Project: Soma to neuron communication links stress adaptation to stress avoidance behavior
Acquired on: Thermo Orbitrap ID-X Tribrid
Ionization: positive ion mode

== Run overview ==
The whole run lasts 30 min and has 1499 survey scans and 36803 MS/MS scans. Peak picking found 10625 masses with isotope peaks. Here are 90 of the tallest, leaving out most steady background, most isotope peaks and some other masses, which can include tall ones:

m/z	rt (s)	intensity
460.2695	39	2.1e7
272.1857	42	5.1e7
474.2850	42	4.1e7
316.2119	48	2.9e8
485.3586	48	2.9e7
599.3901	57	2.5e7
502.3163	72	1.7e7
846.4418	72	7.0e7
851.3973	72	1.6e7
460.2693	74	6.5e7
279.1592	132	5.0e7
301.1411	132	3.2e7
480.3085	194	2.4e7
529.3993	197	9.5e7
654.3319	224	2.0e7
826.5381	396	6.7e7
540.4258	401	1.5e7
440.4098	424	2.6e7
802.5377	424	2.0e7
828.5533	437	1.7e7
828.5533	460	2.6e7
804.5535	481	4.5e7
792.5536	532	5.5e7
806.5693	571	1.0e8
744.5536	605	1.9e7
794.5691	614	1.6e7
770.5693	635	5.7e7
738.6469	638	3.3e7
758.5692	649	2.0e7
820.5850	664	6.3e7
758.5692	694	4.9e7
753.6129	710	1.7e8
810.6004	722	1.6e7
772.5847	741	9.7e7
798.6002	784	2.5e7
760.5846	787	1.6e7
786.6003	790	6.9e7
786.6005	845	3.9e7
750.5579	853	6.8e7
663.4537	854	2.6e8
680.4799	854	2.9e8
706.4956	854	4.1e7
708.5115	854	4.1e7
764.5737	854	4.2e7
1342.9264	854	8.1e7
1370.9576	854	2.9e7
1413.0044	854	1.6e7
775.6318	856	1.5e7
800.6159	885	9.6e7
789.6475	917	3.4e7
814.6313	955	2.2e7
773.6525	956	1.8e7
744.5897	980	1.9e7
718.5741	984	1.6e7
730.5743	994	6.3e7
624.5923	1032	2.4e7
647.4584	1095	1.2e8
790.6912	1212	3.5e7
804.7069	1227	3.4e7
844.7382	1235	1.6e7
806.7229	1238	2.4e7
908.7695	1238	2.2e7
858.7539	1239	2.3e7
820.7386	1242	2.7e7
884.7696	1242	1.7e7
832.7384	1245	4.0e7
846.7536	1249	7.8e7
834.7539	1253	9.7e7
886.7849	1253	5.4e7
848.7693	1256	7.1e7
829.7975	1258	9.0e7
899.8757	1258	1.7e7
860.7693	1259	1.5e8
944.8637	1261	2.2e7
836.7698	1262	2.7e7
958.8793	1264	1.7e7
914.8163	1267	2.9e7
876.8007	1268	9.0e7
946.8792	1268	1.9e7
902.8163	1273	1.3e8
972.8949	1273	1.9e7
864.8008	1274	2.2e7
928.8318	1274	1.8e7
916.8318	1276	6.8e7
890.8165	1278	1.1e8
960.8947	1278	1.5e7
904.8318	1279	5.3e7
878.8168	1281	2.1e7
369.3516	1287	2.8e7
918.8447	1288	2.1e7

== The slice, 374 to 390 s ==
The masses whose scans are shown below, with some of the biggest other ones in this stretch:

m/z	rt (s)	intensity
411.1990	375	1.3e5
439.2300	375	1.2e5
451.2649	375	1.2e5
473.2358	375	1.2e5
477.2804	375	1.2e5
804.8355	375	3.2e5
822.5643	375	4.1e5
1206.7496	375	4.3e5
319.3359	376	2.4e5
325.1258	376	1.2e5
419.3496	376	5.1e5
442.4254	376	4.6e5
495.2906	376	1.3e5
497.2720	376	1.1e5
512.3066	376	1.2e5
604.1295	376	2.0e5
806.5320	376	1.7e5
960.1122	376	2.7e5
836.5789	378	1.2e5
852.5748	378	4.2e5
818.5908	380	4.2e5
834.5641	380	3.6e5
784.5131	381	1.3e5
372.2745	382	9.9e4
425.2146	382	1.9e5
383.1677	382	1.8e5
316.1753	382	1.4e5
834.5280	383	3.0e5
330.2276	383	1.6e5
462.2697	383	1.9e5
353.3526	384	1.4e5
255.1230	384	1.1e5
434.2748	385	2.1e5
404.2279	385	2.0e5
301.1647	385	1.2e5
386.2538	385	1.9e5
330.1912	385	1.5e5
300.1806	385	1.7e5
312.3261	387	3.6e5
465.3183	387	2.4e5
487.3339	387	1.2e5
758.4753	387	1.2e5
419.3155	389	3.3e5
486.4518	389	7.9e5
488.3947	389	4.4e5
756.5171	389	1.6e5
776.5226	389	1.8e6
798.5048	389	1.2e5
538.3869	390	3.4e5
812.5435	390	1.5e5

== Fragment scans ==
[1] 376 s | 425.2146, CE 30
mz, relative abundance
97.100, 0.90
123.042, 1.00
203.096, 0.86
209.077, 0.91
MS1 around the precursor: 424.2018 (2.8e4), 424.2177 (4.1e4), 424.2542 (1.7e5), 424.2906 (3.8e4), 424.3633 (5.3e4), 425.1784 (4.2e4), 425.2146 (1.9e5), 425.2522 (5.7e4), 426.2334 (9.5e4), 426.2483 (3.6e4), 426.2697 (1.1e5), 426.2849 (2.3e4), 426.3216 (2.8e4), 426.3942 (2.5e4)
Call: Likely formula C20H34O8 ([M+Na]+, ion C20H34NaO8+). Another ion of the same compound would help confirm this. Estimated probability 0.80.
Peaks:
- 97.100 C7H13+
- 123.042 C5H8NaO2+
- 209.077 C9H14NaO4+

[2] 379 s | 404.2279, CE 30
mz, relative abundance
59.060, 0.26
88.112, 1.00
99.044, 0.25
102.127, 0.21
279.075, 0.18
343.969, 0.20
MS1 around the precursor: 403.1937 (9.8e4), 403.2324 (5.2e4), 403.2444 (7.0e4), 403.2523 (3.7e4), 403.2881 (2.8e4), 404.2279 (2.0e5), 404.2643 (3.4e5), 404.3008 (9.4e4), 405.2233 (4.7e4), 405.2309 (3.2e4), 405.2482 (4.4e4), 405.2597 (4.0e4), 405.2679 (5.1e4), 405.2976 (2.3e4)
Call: Fragments with one fitting formula: 102.127 C6H16N+, 99.044 C5H7O2+, 88.112 C5H14N+, 59.060 C2H7N2+. The spectrum may be mixed.

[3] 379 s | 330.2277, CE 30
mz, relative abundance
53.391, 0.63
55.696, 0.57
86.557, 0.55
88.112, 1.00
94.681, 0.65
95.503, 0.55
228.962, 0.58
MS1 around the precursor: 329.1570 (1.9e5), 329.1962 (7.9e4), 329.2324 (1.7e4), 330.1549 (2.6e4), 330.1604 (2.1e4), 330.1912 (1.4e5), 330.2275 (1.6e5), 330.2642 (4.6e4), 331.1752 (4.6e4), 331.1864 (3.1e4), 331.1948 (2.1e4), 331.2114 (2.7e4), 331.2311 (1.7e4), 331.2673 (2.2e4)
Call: Best ion formula, uncertain: C17H32NO5+. This scan alone may not settle the call. Much of the strong signal is not assigned to this ion. The spectrum may be mixed.

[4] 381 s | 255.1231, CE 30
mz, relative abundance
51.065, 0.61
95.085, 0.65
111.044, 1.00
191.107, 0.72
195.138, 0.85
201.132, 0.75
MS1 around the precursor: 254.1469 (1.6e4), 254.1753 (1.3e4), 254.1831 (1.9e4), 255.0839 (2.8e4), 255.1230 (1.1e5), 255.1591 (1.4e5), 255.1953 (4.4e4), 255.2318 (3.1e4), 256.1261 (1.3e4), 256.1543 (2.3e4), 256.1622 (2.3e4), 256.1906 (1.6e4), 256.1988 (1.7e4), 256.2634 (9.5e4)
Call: Best ion formula, uncertain: C13H19O5+. This scan alone may not settle the call. Estimated probability 0.77. The spectrum may be mixed.
Peaks:
- 95.085 C7H11+
- 111.044 C6H7O2+
- 191.107 C12H15O2+ (CH2O2 + H2O lost)

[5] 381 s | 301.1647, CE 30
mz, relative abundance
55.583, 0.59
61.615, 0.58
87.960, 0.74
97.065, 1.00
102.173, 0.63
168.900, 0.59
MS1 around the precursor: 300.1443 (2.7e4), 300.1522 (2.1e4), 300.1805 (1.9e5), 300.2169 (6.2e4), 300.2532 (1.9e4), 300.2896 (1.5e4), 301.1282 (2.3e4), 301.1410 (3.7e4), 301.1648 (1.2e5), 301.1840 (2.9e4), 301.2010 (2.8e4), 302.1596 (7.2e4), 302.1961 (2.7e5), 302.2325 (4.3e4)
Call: Best ion formula, uncertain: C15H25O6+. Another ion of the same compound would help confirm this. Much of the strong signal is not assigned to this ion.

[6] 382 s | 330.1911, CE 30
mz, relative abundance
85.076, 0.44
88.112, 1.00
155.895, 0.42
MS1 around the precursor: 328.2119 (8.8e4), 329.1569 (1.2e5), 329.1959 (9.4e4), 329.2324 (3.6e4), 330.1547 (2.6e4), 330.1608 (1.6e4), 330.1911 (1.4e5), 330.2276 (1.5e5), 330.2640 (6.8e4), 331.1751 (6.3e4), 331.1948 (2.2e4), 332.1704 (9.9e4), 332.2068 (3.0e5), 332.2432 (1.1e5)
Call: Best ion formula, uncertain: C16H28NO6+. This scan alone may not settle the call. Estimated probability 0.83. The spectrum may be mixed.
Peaks:
- 88.112 C5H14N+

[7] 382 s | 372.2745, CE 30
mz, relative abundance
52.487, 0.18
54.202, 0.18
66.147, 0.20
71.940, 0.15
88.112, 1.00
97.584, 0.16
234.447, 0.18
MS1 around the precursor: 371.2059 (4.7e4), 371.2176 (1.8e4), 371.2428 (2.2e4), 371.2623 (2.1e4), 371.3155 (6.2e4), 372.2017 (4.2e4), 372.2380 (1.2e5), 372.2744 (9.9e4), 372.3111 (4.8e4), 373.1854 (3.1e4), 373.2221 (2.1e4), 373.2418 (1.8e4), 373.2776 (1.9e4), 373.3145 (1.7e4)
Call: Best ion formula, uncertain: C20H38NO5+. This scan alone may not settle the call. Much of the strong signal is not assigned to this ion. The spectrum may be mixed.

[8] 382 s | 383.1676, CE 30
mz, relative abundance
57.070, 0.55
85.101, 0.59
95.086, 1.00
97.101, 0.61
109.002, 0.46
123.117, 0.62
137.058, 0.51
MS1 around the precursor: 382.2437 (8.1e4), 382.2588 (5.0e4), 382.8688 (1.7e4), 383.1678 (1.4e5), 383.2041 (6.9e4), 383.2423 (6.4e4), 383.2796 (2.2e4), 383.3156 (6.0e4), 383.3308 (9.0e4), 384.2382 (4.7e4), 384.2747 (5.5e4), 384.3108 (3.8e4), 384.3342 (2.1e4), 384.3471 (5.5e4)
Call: Likely formula C17H28O8 ([M+Na]+, ion C17H28NaO8+). Another ion of the same compound would help confirm this. Estimated probability 0.86. The spectrum may be mixed.
Peaks:
- 57.070 C4H9+
- 85.101 C6H13+
- 95.086 C7H11+
- 97.101 C7H13+
- 123.117 C9H15+
- 137.058 C6H10NaO2+

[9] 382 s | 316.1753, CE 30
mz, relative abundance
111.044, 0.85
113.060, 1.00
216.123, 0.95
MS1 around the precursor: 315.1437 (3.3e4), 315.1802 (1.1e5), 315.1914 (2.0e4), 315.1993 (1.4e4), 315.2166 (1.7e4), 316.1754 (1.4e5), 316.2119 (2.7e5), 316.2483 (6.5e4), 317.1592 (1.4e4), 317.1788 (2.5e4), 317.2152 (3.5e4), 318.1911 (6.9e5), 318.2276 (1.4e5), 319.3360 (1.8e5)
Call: Ion formula C15H26NO6+; adduct and structure open. This scan alone may not settle the call. Estimated probability 0.93. The spectrum may be mixed.
Peaks:
- 111.044 C6H7O2+
- 113.060 C6H9O2+
- 216.123 C10H18NO4+

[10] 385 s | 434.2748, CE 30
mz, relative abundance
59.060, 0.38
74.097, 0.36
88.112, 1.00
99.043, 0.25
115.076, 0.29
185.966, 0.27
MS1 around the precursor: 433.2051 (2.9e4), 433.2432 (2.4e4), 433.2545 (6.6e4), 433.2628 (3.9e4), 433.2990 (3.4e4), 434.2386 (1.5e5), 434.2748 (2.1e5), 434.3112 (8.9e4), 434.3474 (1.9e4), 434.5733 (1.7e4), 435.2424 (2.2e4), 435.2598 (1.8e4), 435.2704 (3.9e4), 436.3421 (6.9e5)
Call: Fragments with one fitting formula: 115.076 C6H11O2+, 99.043 C5H7O2+, 88.112 C5H14N+, 59.060 C2H7N2+. The spectrum may be mixed.

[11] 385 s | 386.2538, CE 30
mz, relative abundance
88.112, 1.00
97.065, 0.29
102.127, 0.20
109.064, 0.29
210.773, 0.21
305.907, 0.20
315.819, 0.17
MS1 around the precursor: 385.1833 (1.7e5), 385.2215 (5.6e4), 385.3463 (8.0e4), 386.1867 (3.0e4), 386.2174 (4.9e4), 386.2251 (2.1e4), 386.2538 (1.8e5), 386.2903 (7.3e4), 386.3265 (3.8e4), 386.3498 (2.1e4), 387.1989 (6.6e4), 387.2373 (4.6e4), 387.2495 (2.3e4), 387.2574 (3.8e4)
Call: Ion formula C20H36NO6+; adduct and structure open. This scan alone may not settle the call. Estimated probability 0.95. The spectrum may be mixed.
Peaks:
- 97.065 C6H9O+
- 109.064 C7H9O+

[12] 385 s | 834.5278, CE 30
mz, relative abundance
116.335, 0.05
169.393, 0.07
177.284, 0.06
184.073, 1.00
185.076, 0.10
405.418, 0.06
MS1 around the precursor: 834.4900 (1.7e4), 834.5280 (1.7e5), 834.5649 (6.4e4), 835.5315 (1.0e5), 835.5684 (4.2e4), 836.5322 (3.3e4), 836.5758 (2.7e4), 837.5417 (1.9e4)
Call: Likely the lipid PC 38:8;O2 (C46H76NO10P, [M+H]+). Estimated probability 0.72.
Peaks:
- 184.073 C5H15NO4P+

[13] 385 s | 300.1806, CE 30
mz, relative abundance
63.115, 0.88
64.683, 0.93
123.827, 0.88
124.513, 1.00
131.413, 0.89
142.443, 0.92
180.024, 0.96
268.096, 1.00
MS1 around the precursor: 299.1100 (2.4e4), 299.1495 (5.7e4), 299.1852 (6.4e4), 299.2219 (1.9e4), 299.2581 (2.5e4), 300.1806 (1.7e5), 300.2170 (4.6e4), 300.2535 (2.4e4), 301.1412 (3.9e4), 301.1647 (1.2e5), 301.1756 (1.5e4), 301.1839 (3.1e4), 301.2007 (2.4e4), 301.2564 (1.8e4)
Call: Best ion formula, uncertain: C15H26NO5+. This scan alone may not settle the call. Much of the strong signal is not assigned to this ion.

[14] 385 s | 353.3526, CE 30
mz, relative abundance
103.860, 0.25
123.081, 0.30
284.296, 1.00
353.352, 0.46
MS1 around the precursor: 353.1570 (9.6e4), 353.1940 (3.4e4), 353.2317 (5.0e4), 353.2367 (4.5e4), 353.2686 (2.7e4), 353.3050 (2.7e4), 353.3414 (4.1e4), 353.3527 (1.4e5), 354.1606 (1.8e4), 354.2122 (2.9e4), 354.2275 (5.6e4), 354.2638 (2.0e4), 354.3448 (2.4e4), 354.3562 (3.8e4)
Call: Best ion formula, uncertain: C22H45N2O+. The spectrum may be mixed.

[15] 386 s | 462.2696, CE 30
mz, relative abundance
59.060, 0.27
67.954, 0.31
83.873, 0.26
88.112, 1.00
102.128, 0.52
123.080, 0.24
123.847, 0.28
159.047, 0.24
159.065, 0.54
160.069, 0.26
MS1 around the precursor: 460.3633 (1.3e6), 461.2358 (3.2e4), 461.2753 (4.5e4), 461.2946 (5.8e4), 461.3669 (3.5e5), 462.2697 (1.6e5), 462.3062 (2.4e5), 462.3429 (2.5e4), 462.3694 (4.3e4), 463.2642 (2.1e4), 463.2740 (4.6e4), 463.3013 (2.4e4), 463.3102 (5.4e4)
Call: Fragments with one fitting formula: 159.065 C7H11O4+, 88.112 C5H14N+, 59.060 C2H7N2+. The spectrum may be mixed.

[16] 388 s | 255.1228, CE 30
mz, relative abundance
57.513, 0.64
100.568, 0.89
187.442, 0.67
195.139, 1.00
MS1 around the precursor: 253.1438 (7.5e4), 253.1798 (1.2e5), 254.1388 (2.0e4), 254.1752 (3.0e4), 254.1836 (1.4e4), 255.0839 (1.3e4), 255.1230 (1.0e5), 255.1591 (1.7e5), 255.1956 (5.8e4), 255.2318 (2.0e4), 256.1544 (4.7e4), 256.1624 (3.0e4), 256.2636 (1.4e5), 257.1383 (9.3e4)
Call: Best ion formula, uncertain: C13H19O5+. Another ion of the same compound would help confirm this. Much of the strong signal is not assigned to this ion. The spectrum may be mixed.

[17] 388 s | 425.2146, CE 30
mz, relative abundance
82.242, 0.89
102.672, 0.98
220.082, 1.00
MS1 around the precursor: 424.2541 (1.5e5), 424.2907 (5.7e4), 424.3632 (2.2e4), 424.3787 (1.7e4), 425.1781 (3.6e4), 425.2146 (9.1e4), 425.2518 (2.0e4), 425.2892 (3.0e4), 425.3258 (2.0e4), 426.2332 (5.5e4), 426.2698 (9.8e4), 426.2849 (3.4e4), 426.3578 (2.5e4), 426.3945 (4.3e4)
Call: Best ion formula, uncertain: C20H34NaO8+. Another ion of the same compound would help confirm this. Much of the strong signal is not assigned to this ion. The spectrum may be mixed.

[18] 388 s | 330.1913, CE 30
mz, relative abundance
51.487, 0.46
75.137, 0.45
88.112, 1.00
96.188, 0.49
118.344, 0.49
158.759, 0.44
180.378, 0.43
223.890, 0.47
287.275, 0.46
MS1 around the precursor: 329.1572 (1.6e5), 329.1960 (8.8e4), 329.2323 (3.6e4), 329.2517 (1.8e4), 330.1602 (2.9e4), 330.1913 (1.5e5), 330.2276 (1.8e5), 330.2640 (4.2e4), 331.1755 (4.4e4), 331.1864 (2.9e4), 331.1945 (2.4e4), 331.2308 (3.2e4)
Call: Best ion formula, uncertain: C16H28NO6+. This scan alone may not settle the call. Much of the strong signal is not assigned to this ion. The spectrum may be mixed.

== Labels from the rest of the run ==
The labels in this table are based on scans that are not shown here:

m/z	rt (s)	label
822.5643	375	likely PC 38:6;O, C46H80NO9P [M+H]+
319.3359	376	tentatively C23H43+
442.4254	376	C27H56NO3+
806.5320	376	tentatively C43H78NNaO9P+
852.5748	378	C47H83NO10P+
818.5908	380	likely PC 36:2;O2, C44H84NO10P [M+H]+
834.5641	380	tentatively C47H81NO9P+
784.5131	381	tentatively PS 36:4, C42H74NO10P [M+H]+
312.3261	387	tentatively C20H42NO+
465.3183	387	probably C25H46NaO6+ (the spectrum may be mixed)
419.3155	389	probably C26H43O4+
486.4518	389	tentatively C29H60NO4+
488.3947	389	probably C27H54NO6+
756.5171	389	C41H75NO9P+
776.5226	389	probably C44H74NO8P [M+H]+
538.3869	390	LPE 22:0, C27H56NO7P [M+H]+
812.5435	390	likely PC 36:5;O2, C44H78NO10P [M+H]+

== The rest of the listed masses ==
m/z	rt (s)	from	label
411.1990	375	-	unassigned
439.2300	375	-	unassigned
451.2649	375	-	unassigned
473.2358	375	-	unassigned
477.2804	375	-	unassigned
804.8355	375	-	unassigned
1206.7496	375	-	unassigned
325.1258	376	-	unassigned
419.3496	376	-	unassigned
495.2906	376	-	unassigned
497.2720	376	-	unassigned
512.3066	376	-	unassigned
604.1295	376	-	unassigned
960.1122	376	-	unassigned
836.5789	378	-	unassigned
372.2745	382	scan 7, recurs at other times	tentatively C20H38NO5+ (the spectrum may be mixed) (perhaps background, or a peak's tail)
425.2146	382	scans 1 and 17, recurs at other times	probably C20H34O8 [M+Na]+ (perhaps background, or a peak's tail)
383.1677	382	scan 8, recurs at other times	probably C17H28O8 [M+Na]+ (the spectrum may be mixed) (perhaps background, or a peak's tail)
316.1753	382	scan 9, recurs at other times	probably C15H26NO6+ (the spectrum may be mixed) (perhaps background, or a peak's tail)
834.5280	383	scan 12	likely PC 38:8;O2, C46H76NO10P [M+H]+
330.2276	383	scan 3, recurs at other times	tentatively C17H32NO5+ (the spectrum may be mixed) (perhaps background, or a peak's tail)
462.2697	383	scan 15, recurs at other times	unassigned (perhaps background, or a peak's tail)
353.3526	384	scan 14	tentatively C22H45N2O+ (the spectrum may be mixed)
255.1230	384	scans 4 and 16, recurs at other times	tentatively C13H19O5+ (the spectrum may be mixed) (perhaps background, or a peak's tail)
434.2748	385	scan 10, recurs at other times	unassigned (perhaps background, or a peak's tail)
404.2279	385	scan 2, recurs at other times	unassigned (perhaps background, or a peak's tail)
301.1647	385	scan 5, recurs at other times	tentatively C15H25O6+ (the spectrum may be mixed) (perhaps background, or a peak's tail)
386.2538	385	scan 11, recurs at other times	probably C20H36NO6+ (the spectrum may be mixed) (perhaps background, or a peak's tail)
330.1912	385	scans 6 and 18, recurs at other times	tentatively C16H28NO6+ (the spectrum may be mixed) (perhaps background, or a peak's tail)
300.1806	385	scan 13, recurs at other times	tentatively C15H26NO5+ (the spectrum may be mixed) (perhaps background, or a peak's tail)
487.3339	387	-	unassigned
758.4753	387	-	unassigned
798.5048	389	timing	probably [M+Na]+ of the molecule that gives 776.5226 (C44H74NO8P)

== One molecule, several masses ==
- At 389 s, 2 masses probably come from one molecule, C44H74NO8P: 776.5226 [M+H]+ and 798.5048 [M+Na]+.